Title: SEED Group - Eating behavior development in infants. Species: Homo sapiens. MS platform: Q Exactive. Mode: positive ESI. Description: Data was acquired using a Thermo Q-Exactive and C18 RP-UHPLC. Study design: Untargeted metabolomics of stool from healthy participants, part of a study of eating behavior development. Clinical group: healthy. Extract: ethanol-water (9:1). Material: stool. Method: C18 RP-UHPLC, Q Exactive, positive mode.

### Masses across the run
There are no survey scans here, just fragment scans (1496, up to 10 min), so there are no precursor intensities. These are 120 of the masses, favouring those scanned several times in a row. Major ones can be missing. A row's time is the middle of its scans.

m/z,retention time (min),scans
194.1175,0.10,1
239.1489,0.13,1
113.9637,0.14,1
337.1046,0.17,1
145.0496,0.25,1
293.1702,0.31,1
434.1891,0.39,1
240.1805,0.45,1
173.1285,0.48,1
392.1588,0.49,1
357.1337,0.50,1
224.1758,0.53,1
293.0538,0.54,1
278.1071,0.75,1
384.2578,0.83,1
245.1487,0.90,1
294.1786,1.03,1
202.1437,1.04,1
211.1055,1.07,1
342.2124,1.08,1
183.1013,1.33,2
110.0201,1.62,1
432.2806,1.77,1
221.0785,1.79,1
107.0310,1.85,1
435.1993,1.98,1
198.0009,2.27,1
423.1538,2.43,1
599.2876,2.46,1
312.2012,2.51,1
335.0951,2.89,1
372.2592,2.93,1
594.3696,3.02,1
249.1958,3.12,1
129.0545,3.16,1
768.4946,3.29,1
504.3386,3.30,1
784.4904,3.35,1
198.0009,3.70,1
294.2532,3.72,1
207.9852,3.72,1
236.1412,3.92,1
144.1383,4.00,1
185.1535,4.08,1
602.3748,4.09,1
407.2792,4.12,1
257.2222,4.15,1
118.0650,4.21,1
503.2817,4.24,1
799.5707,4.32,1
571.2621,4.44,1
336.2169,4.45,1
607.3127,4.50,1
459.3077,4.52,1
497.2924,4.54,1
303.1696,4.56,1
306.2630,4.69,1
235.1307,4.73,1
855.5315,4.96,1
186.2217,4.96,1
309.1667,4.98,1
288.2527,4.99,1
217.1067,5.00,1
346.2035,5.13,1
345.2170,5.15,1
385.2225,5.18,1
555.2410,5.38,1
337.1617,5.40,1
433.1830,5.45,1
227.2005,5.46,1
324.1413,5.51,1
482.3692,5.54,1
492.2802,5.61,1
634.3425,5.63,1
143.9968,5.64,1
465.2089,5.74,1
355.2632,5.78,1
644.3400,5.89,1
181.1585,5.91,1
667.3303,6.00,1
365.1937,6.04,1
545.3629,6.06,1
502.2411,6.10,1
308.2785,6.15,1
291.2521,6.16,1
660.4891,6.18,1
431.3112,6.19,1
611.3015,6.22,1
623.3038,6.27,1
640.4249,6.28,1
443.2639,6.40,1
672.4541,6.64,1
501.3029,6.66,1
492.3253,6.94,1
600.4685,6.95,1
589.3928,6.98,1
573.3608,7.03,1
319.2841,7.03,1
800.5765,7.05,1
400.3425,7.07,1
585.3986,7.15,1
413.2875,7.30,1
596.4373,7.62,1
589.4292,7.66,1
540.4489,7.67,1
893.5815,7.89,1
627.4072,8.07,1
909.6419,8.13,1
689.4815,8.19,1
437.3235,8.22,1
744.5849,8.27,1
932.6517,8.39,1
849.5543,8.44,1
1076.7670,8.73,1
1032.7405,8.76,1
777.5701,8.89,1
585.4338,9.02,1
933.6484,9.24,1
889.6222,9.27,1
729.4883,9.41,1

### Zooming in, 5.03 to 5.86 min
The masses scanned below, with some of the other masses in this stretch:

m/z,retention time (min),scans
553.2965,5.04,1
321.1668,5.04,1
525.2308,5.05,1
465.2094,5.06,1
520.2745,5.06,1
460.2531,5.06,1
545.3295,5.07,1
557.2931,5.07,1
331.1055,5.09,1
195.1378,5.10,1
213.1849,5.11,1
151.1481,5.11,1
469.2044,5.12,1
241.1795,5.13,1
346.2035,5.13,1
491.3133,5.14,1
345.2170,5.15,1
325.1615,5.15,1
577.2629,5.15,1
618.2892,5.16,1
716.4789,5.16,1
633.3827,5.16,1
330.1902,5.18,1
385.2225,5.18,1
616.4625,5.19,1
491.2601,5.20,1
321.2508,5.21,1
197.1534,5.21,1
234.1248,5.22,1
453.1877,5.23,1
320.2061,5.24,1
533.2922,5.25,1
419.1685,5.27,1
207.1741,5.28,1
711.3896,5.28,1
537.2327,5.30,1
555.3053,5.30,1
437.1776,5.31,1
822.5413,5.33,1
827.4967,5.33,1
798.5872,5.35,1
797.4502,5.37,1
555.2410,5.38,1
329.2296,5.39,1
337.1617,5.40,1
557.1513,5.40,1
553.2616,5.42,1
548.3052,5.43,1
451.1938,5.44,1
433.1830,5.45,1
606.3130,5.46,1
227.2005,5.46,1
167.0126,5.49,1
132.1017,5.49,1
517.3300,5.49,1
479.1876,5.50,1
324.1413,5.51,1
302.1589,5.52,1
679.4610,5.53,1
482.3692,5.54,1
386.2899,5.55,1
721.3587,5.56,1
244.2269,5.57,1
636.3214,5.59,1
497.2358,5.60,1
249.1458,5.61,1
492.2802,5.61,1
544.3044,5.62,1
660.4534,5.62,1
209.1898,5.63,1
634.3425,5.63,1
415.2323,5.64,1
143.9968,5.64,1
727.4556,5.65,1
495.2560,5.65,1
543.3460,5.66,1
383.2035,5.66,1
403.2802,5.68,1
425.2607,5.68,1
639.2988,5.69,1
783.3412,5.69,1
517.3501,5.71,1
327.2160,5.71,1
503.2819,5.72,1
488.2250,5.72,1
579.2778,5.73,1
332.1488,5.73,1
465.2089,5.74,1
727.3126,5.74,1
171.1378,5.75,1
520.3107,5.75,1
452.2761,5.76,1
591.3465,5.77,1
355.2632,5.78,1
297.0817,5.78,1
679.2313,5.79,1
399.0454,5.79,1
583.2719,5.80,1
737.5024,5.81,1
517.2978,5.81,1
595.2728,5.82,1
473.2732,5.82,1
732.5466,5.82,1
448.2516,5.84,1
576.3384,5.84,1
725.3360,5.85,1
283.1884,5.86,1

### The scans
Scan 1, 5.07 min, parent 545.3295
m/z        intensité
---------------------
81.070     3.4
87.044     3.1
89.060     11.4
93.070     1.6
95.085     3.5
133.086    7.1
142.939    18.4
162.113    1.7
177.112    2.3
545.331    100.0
Ion C26H50NaO10+, likely [M+Na]+ of C26H50O10; structure open. Another ion of the same compound would help confirm this. Estimated probability 0.79.
Fragment ions: 81.070 C6H9+; 87.044 C4H7O2+; 89.060 C4H9O2+; 93.070 C7H9+; 95.085 C7H11+; 177.112 C8H17O4+; 545.331 C26H50NaO10+ precursor

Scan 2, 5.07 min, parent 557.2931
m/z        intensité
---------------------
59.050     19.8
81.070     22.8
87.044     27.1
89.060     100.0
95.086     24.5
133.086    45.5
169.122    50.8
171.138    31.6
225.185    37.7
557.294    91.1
Small ions: 171.138 C10H19O2+, 169.122 C10H17O2+, 95.086 C7H11+, 89.060 C4H9O2+, 87.044 C4H7O2+, 81.070 C6H9+, 59.050 C3H7O+. Formula candidates: C28H45O11+ 0.22; C26H46NaO11+ 0.21. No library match.

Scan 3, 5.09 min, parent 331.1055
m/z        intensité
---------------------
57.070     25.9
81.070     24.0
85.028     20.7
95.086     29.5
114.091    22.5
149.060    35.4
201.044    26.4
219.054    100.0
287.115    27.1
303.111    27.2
Reads as metal adduct ion. A better scan would help confirm this. Estimated probability 0.86.

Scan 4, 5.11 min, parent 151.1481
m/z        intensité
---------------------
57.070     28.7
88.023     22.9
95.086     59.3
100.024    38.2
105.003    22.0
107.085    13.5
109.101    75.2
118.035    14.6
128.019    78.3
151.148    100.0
Ion formula C11H19+; adduct and structure open. Estimated probability 1.00.
Fragment ions: 57.070 C4H9+; 95.086 C7H11+; 107.085 C8H11+; 109.101 C8H13+; 151.148 C11H19+ precursor

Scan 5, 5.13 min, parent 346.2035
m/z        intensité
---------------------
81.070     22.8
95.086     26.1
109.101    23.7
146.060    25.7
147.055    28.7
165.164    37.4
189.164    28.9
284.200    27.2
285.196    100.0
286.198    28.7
Ion formula probably C17H32NO4S+. A better scan would help confirm this. Estimated probability 0.72.
Fragment ions: 81.070 C6H9+; 95.086 C7H11+; 109.101 C8H13+; 146.060 C9H8NO+; 165.164 C12H21+; 189.164 C14H21+

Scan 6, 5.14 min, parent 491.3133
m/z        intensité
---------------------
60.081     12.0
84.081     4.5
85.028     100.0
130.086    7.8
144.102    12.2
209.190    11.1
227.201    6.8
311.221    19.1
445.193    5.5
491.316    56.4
Small ions: 144.102 C7H14NO2+, 130.086 C6H12NO2+, 85.028 C4H5O2+, 60.081 C3H10N+. No formula scored well. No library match.

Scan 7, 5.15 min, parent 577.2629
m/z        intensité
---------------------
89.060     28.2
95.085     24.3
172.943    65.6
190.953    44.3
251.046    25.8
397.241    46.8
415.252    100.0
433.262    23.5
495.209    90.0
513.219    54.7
Ion formula probably C26H37N6O9+. The call may need more than this one scan.

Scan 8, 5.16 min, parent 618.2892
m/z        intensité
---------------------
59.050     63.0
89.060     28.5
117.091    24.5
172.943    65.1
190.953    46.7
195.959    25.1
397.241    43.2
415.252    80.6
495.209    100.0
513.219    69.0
Small ions: 117.091 C6H13O2+, 89.060 C4H9O2+, 59.050 C3H7O+. No formula scored well. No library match.

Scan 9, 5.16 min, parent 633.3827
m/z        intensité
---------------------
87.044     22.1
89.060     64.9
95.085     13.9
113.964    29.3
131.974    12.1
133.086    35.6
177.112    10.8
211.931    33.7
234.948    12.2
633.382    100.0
Ion formula probably C30H58NaO12+. Another ion of the same compound would help confirm this. Estimated probability 0.78.
Fragment ions: 87.044 C4H7O2+; 89.060 C4H9O2+; 95.085 C7H11+; 177.112 C8H17O4+; 633.382 C30H58NaO12+ precursor

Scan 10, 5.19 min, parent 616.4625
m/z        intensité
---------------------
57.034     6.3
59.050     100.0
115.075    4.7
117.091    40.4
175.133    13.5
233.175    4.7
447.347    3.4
Likely PPG (10), CC(O)COC(C)COC(C)COC(C)COC(C)COC(C)COC(C)COC(C)COC(C)COC(C)CO (C30H62O11, [M+NH4]+). Estimated probability 0.81. Class: Organooxygen compounds.
Fragment ions: 57.034 C3H5O+; 59.050 C3H7O+; 115.075 C6H11O2+; 117.091 C6H13O2+; 175.133 C9H19O3+; 233.175 C12H25O4+
Possible structures for C30H62O11 [M+NH4]+ (probability): PPG (10), CC(O)COC(C)COC(C)COC(C)COC(C)COC(C)COC(C)COC(C)COC(C)COC(C)CO (81%); CC(O)COC(C)COC(C)COC(C)COC(C)COCC(C)OCC(C)OCC(C)OCC(C)OCC(C)O (6%); other (13%)

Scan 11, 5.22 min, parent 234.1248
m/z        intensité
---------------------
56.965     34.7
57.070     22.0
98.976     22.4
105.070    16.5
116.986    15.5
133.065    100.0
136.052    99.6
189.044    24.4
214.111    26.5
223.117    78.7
Small ions: 105.070 C8H9+, 57.070 C4H9+. No formula scored well. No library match.

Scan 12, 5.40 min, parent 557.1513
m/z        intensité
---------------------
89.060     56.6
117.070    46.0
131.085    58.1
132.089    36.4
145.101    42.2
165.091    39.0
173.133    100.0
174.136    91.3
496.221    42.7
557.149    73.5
Small ions: 173.133 C13H17+, 145.101 C11H13+, 131.085 C10H11+, 117.070 C9H9+, 89.060 C4H9O2+. No formula scored well. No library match.

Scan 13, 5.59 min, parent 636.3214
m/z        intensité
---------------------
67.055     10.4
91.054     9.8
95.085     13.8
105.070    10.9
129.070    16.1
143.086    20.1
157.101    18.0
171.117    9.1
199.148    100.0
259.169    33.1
Formula candidates: C29H50NO14+ 0.64. The first would be C29H46O14 as [M+NH4]+. Assuming C29H50NO14+: assigned product ions: 259.169 C17H23O2+, 199.148 C15H19+, 171.117 C13H15+, 157.101 C12H13+, 143.086 C11H11+, 129.070 C10H9+, 105.070 C8H9+, 95.085 C7H11+, 91.054 C7H7+, 67.055 C5H7+. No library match.

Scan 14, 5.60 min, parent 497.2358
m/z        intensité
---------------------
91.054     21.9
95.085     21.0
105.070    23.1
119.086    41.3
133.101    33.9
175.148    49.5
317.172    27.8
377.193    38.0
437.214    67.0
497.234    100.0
Neutral losses: C2H4O2 to 437.214, C6H12O6 to 317.172. Small ions: 119.086 C9H11+, 105.070 C8H9+, 95.085 C7H11+, 91.054 C7H7+. Formula candidates: C23H38NaO10+ 0.11. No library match.

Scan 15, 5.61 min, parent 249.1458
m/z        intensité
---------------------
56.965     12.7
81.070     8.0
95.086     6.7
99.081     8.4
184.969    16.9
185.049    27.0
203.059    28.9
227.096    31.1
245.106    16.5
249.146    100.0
Ion formula C13H22NaO3+; adduct and structure open. Another ion of the same compound would help confirm this. Much of the strong signal is not assigned to this ion.

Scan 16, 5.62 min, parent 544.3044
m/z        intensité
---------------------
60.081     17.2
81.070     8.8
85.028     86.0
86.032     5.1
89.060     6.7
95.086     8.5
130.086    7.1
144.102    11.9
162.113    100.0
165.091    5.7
Small ions: 162.113 C7H16NO3+, 144.102 C7H14NO2+, 130.086 C6H12NO2+, 95.086 C7H11+, 89.060 C4H9O2+, 85.028 C4H5O2+, 81.070 C6H9+, 60.081 C3H10N+. Formula candidates: C34H42NO5+ 0.14. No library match.

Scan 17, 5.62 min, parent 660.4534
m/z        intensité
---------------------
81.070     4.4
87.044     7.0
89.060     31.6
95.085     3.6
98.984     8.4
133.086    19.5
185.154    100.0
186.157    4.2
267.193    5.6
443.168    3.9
Likely CCCCCCCCC(=O)OCCOCCOCCOCCOCCOCCOCCOCCOCCOCCOCCO (C31H62O13, [M+NH4]+). Estimated probability 0.70. Class: Fatty Acyls.
Fragment ions: 81.070 C6H9+; 87.044 C4H7O2+; 89.060 C4H9O2+ (*CCOCCO); 185.154 C11H21O2+ (*CCOC(=O)CCCCCCCC)
Possible structures for C31H62O13 [M+NH4]+ (probability): CCCCCCCCC(=O)OCCOCCOCCOCCOCCOCCOCCOCCOCCOCCOCCO (70%); other (30%)

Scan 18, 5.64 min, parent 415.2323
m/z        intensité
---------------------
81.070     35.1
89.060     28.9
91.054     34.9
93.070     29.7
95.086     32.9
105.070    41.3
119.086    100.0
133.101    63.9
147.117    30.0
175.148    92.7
Ion C21H35O8+, likely [M+H]+ of C21H34O8; structure open. Estimated probability 0.86.
Fragment ions: 81.070 C6H9+; 89.060 C4H9O2+; 91.054 C7H7+; 93.070 C7H9+; 95.086 C7H11+; 105.070 C8H9+; 119.086 C9H11+; 147.117 C11H15+; 175.148 C13H19+
Possible structures for C21H34O8 [M+H]+ (probability): CC(=O)OC(C)C=CC1=C(C)CC(OC2OC(CO)C(O)C(O)C2O)CC1(C)C (in silico) (11%); other (89%)

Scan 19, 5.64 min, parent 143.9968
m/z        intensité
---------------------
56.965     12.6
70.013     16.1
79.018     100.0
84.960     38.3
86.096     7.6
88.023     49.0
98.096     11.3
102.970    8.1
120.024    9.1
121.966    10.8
Small ions: 79.018 C5H3O+. No formula scored well. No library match.

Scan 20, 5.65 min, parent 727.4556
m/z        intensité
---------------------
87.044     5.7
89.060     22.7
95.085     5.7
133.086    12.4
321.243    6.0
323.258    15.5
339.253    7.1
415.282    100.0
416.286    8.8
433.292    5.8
Small ions: 95.085 C7H11+, 89.060 C4H9O2+, 87.044 C4H7O2+. No formula scored well. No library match.

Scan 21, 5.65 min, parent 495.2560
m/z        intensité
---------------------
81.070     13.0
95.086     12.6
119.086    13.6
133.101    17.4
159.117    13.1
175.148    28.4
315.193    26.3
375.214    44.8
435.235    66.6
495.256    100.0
Ion C24H40NaO9+, likely [M+Na]+ of C24H40O9; structure open. Estimated probability 0.79.
Fragment ions: 81.070 C6H9+; 95.086 C7H11+; 119.086 C9H11+; 159.117 C12H15+; 175.148 C13H19+; 315.193 C18H28NaO3+; 375.214 C20H32NaO5+; 435.235 C22H36NaO7+; 495.256 C24H40NaO9+ precursor

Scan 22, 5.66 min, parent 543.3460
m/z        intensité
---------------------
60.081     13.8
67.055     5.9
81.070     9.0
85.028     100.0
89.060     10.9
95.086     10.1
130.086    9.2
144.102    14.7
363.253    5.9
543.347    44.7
Formula candidates: C28H51N2O6S+ 0.67. Assuming C28H51N2O6S+: assigned ions: 363.253 C22H35O4+, 144.102 C7H14NO2+, 130.086 C6H12NO2+, 95.086 C7H11+, 85.028 C4H5O2+, 81.070 C6H9+, 67.055 C5H7+, 60.081 C3H10N+. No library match.

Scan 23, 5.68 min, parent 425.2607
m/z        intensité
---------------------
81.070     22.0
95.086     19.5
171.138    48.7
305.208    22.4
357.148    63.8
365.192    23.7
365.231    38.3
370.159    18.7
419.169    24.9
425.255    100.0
Small ions: 171.138 C10H19O2+, 95.086 C7H11+, 81.070 C6H9+. No formula scored well. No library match.

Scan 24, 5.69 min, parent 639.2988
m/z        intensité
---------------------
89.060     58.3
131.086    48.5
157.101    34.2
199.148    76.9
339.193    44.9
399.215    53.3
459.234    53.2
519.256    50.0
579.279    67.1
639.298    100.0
Ion C30H48NaO13+, likely [M+Na]+ of C30H48O13; structure open. Another ion of the same compound would help confirm this. Estimated probability 0.88.
Fragment ions: 89.060 C4H9O2+; 131.086 C10H11+; 157.101 C12H13+; 199.148 C15H19+; 339.193 C20H28NaO3+; 399.215 C22H32NaO5+; 459.234 C24H36NaO7+; 519.256 C26H40NaO9+; 579.279 C28H44NaO11+; 639.298 C30H48NaO13+ precursor

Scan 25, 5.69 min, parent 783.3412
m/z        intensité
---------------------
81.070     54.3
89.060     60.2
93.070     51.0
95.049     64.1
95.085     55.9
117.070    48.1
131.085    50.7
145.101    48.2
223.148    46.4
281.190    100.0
Small ions: 145.101 C11H13+, 131.085 C10H11+, 117.070 C9H9+, 95.085 C7H11+, 95.049 C6H7O+, 93.070 C7H9+, 89.060 C4H9O2+, 81.070 C6H9+. No formula scored well. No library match.

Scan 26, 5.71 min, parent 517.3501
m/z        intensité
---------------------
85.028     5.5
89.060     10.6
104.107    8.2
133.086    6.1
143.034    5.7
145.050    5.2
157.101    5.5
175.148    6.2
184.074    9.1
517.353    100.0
Small ions: 157.101 C12H13+, 145.050 C6H9O4+, 143.034 C6H7O4+, 104.107 C5H14NO+, 89.060 C4H9O2+, 85.028 C4H5O2+. No formula scored well. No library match.

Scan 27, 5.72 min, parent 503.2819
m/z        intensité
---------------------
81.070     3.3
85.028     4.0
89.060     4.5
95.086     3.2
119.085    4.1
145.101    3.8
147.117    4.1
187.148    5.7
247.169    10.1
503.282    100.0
Ion C23H44NaO10+, likely [M+Na]+ of C23H44O10; structure open. Estimated probability 0.87. Class: Carboxylic acids and derivatives. Another ion of the same compound would help confirm this.
Fragment ions: 81.070 C6H9+; 85.028 C4H5O2+; 89.060 C4H9O2+; 95.086 C7H11+; 119.085 C9H11+; 145.101 C11H13+; 147.117 C11H15+; 187.148 C14H19+; 247.169 C16H23O2+; 503.282 C23H44NaO10+ precursor

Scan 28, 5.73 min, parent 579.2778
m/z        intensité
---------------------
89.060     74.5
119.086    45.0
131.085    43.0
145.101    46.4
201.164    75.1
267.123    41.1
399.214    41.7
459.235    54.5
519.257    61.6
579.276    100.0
Ion C28H44NaO11+, likely [M+Na]+ of C28H44O11; structure open. Another ion of the same compound would help confirm this. Estimated probability 0.81.
Fragment ions: 89.060 C4H9O2+; 119.086 C9H11+; 131.085 C10H11+; 145.101 C11H13+; 201.164 C15H21+; 267.123 C14H19O5+; 399.214 C22H32NaO5+; 459.235 C24H36NaO7+; 519.257 C26H40NaO9+; 579.276 C28H44NaO11+ precursor

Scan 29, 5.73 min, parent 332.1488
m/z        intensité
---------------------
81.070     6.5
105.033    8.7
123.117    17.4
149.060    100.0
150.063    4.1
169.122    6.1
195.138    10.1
Likely Diethylene glycol dibenzoate, O=C(OCCOCCOC(=O)c1ccccc1)c1ccccc1 (C18H18O5, [M+NH4]+). Estimated probability 0.87.
Fragment ions: 81.070 C6H9+; 105.033 C7H5O+ benzoyl; 123.117 C9H15+; 149.060 C9H9O2+ (*CCOC(=O)c1ccccc1); 169.122 C10H17O2+; 195.138 C12H19O2+
Possible structures for C18H18O5 [M+NH4]+ (probability): Diethylene glycol dibenzoate, O=C(OCCOCCOC(=O)c1ccccc1)c1ccccc1 (87%); other (13%)

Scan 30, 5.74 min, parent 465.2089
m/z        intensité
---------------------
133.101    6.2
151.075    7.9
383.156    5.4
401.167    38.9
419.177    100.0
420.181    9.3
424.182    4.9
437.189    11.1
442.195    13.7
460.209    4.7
Formula candidates: C19H33N2O11+ 0.10. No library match.

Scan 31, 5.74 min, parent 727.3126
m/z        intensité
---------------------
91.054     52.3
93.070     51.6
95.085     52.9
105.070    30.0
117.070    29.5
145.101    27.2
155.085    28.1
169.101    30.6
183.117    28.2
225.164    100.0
Formula candidates: C30H51N2O18+ 0.78; C42H47O11+ 0.17. Assuming C30H51N2O18+: assigned product ions: 225.164 C17H21+, 183.117 C14H15+, 169.101 C13H13+, 155.085 C12H11+, 145.101 C11H13+, 117.070 C9H9+, 105.070 C8H9+, 95.085 C7H11+, 93.070 C7H9+, 91.054 C7H7+. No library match.

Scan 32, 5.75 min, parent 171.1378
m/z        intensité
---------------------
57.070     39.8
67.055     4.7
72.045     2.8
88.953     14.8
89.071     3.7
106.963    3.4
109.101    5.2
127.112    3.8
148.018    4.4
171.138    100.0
[M+H-H2O]+ of C10H20O3; a weak lead is 2-hydroxyethyl octanoate, CCCCCCCC(=O)OCCO or something close to it. Estimated probability 0.51.
Fragment ions: 57.070 C4H9+; 67.055 C5H7+; 109.101 C8H13+; 127.112 C8H15O+; 171.138 C10H19O2+ precursor
Possible structures for C10H20O3 [M+H-H2O]+ (probability): 2-hydroxyethyl octanoate, CCCCCCCC(=O)OCCO (28%); other (72%)

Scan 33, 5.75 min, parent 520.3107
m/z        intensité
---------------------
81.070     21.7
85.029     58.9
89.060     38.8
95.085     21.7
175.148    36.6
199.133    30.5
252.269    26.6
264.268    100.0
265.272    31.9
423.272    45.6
Ion formula probably C23H47NNaO10+. Another ion of the same compound would help confirm this. Estimated probability 0.80.
Fragment ions: 81.070 C6H9+; 85.029 C4H5O2+; 89.060 C4H9O2+; 95.085 C7H11+; 175.148 C13H19+; 199.133 C11H19O3+; 252.269 C17H34N+; 264.268 C18H34N+

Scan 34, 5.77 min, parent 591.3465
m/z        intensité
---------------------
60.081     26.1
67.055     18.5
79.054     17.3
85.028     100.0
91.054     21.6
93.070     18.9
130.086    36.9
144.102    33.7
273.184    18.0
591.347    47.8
Ion formula probably C28H51N2O11+. Another ion of the same compound would help confirm this. Estimated probability 0.58.
Fragment ions: 60.081 C3H10N+; 67.055 C5H7+; 79.054 C6H7+; 85.028 C4H5O2+; 91.054 C7H7+; 93.070 C7H9+; 130.086 C6H12NO2+; 144.102 C7H14NO2+; 273.184 C18H25O2+; 591.347 C28H51N2O11+ precursor

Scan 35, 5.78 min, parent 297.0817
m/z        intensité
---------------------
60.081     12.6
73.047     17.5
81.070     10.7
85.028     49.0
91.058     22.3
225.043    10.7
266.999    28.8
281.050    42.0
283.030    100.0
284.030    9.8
Reads as metal adduct ion. A better scan would help confirm this. Estimated probability 0.78.

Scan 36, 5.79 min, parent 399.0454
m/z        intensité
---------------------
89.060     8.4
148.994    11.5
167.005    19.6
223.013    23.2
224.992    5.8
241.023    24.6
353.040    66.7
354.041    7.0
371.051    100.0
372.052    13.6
Neutral losses: CO to 371.051, CH2O2 to 353.040, C6H8O6 to 223.013. Small ions: 89.060 C4H9O2+. Formula candidates: C10H15N4O11S+ 0.18. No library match.

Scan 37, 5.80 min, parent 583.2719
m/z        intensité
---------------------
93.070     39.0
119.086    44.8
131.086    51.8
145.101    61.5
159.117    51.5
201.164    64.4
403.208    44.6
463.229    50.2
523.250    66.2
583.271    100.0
Ion C27H44NaO12+, likely [M+Na]+ of C27H44O12; structure open. Another ion of the same compound would help confirm this. Estimated probability 0.84.
Fragment ions: 93.070 C7H9+; 119.086 C9H11+; 131.086 C10H11+; 145.101 C11H13+; 159.117 C12H15+; 201.164 C15H21+; 403.208 C21H32NaO6+; 463.229 C23H36NaO8+; 523.250 C25H40NaO10+; 583.271 C27H44NaO12+ precursor

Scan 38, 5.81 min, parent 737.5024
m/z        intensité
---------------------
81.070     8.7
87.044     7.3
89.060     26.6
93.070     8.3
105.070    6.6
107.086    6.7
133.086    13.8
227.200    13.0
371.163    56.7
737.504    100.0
Ion formula probably C36H74NaO13+. Another ion of the same compound would help confirm this. Estimated probability 0.79.
Fragment ions: 81.070 C6H9+; 87.044 C4H7O2+; 89.060 C4H9O2+; 93.070 C7H9+; 105.070 C8H9+; 107.086 C8H11+; 227.200 C14H27O2+; 737.504 C36H74NaO13+ precursor

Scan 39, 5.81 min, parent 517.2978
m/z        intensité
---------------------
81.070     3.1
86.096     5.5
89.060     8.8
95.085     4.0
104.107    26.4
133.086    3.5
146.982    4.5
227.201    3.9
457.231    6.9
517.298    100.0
Small ions: 104.107 C5H14NO+, 95.085 C7H11+, 89.060 C4H9O2+, 86.096 C5H12N+, 81.070 C6H9+. No formula scored well. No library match.

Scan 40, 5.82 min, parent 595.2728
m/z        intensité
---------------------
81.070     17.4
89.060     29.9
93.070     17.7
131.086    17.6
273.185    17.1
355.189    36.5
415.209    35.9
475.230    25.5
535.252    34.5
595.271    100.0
Ion formula probably C28H44NaO12+. Another ion of the same compound would help confirm this. Estimated probability 0.57.
Fragment ions: 81.070 C6H9+; 89.060 C4H9O2+; 93.070 C7H9+; 131.086 C10H11+; 273.185 C18H25O2+; 355.189 C20H28NaO4+; 415.209 C22H32NaO6+; 475.230 C24H36NaO8+; 535.252 C26H40NaO10+; 595.271 C28H44NaO12+ precursor

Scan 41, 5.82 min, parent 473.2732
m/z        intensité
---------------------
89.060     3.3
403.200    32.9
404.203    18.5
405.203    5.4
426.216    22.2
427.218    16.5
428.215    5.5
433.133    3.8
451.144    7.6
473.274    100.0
Ion formula probably C22H42NaO9+. A better scan would help confirm this.

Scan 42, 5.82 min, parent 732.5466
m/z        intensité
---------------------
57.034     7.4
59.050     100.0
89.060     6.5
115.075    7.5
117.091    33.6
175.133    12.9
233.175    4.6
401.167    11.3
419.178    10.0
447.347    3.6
Best structure, with high confidence: PPG (12), CC(O)COC(C)COC(C)COC(C)COC(C)COC(C)COC(C)COC(C)COC(C)COC(C)COC(C)COC(C)CO (C36H74O13, [M+NH4]+). Estimated probability 0.93. Class: Organooxygen compounds.
Fragment ions: 57.034 C3H5O+; 59.050 C3H7O+; 89.060 C4H9O2+ (*COC(C)CO); 115.075 C6H11O2+; 117.091 C6H13O2+; 175.133 C9H19O3+; 233.175 C12H25O4+
Possible structures for C36H74O13 [M+NH4]+ (probability): PPG (12), CC(O)COC(C)COC(C)COC(C)COC(C)COC(C)COC(C)COC(C)COC(C)COC(C)COC(C)COC(C)CO (93%); other (7%)

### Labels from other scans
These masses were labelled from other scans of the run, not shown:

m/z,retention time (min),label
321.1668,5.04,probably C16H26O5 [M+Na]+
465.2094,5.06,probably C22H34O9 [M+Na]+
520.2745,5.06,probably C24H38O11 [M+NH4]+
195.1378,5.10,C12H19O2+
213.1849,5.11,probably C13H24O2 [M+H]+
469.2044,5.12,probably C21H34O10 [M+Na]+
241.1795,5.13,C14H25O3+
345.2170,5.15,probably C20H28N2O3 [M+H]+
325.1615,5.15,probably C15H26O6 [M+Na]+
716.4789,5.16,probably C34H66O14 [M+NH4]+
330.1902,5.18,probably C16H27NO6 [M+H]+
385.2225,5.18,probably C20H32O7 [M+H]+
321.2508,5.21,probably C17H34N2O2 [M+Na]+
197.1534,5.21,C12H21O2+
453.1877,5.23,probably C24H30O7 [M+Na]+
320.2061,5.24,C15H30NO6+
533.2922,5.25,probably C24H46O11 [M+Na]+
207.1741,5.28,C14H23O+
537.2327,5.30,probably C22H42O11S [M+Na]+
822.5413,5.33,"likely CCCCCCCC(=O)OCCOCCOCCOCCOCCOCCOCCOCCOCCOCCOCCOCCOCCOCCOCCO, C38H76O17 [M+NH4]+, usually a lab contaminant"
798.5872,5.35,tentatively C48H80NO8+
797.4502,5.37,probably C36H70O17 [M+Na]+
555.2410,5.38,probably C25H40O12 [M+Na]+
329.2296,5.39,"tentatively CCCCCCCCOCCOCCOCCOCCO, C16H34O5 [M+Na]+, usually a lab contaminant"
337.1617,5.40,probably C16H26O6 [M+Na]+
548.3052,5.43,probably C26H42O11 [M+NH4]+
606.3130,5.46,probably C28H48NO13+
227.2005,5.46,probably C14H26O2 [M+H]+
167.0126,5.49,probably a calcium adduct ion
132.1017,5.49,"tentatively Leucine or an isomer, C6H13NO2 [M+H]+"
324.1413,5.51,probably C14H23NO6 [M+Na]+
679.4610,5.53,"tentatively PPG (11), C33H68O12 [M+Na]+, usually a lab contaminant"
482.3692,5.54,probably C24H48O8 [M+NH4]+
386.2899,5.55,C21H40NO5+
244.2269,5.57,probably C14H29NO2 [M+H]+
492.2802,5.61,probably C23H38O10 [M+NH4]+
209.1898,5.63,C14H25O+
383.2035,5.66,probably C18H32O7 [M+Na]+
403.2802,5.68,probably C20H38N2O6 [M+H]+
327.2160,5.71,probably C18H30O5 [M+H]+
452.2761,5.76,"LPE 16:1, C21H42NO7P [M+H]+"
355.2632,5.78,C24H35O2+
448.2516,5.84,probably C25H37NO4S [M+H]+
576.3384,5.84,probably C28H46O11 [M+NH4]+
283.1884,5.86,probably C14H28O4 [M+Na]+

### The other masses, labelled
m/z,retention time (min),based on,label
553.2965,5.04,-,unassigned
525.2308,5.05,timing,probably [M+Na]+ of the molecule that gives 520.2745 (C24H38O11)
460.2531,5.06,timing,probably [M+NH4]+ of the molecule that gives 465.2094 (C22H34O9)
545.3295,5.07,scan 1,probably C26H50O10 [M+Na]+
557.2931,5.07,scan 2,unassigned
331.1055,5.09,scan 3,probably a metal adduct ion
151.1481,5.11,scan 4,C11H19+
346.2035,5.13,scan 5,tentatively C17H32NO4S+
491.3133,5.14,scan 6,unassigned
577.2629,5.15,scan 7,tentatively C26H37N6O9+
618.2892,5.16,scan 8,unassigned
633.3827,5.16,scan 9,tentatively C30H58NaO12+
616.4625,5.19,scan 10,"likely PPG (10), C30H62O11 [M+NH4]+, usually a lab contaminant"
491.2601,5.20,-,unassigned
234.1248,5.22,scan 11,unassigned
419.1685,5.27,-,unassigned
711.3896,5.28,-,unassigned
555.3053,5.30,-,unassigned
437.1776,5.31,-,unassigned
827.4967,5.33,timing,"probably [M+Na]+ of the molecule that gives 822.5413 (C38H76O17), usually a lab contaminant"
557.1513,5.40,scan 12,unassigned
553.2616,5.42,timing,probably [M+Na]+ of the molecule that gives 548.3052 (C26H42O11)
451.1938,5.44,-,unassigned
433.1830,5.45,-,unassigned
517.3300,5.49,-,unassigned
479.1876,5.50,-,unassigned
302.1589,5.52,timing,probably [M+H]+ of the molecule that gives 324.1413 (C14H23NO6)
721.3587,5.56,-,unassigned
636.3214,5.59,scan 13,unassigned
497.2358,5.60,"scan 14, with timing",probably [M+Na]+ of the molecule that gives 492.2802 (C23H38O10)
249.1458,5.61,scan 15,probably C13H22NaO3+ (the spectrum may be mixed)
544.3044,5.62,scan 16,unassigned
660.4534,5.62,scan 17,"likely CCCCCCCCC(=O)OCCOCCOCCOCCOCCOCCOCCOCCOCCOCCOCCO, C31H62O13 [M+NH4]+, usually a lab contaminant"
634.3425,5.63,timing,probably [M+NH4]+ of the molecule that gives 639.2988 (C30H48O13)
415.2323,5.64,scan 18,probably C21H34O8 [M+H]+
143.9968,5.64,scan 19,unassigned
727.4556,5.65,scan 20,unassigned
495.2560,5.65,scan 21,probably C24H40O9 [M+Na]+
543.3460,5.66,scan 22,unassigned
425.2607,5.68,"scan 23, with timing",probably [M+Na]+ of the molecule that gives 403.2802 (C20H38N2O6)
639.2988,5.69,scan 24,probably C30H48O13 [M+Na]+
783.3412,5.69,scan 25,unassigned
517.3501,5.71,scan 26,unassigned
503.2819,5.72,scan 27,probably C23H44O10 [M+Na]+
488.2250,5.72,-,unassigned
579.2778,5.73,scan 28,probably C28H44O11 [M+Na]+
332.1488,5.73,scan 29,"likely Diethylene glycol dibenzoate, C18H18O5 [M+NH4]+, usually a lab contaminant"
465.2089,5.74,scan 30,unassigned
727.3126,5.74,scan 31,unassigned
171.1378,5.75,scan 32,"tentatively 2-hydroxyethyl octanoate or an isomer, C10H20O3 [M+H-H2O]+"
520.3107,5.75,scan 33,tentatively C23H47NNaO10+
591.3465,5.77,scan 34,tentatively C28H51N2O11+
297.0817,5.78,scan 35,probably a metal adduct ion
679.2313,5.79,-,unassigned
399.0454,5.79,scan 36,unassigned
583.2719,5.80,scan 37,probably C27H44O12 [M+Na]+
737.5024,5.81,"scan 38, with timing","probably [M+Na]+ of the molecule that gives 732.5466 (PPG (12)), usually a lab contaminant"
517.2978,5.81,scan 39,unassigned
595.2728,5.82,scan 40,tentatively C28H44NaO12+
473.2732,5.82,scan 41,tentatively C22H42NaO9+
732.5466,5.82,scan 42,"PPG (12), C36H74O13 [M+NH4]+, usually a lab contaminant"
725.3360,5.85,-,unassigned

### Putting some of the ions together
- At 5.06 min, 2 masses probably come from one molecule, C22H34O9: 465.2094 [M+Na]+ and 460.2531 [M+NH4]+.
- At 5.06 min, 2 masses probably come from one molecule, C24H38O11: 520.2745 [M+NH4]+ and 525.2308 [M+Na]+.
- At 5.33 min, 2 masses probably come from one molecule, likely CCCCCCCC(=O)OCCOCCOCCOCCOCCOCCOCCOCCOCCOCCOCCOCCOCCOCCOCCO (C38H76O17), usually a lab contaminant: 822.5413 [M+NH4]+ and 827.4967 [M+Na]+.
- At 5.43 min, 2 masses probably come from one molecule, C26H42O11: 548.3052 [M+NH4]+ and 553.2616 [M+Na]+.
- At 5.51 min, 2 masses probably come from one molecule, C14H23NO6: 324.1413 [M+Na]+ and 302.1589 [M+H]+.
- At 5.61 min, 2 masses probably come from one molecule, C23H38O10: 492.2802 [M+NH4]+ and 497.2358 [M+Na]+.
- At 5.68 min, 2 masses probably come from one molecule, C20H38N2O6: 403.2802 [M+H]+ and 425.2607 [M+Na]+.
- At 5.69 min, 2 masses probably come from one molecule, C30H48O13: 639.2988 [M+Na]+ and 634.3425 [M+NH4]+.
- At 5.82 min, 2 masses probably come from one molecule, PPG (12) (C36H74O13), usually a lab contaminant: 732.5466 [M+NH4]+ and 737.5024 [M+Na]+.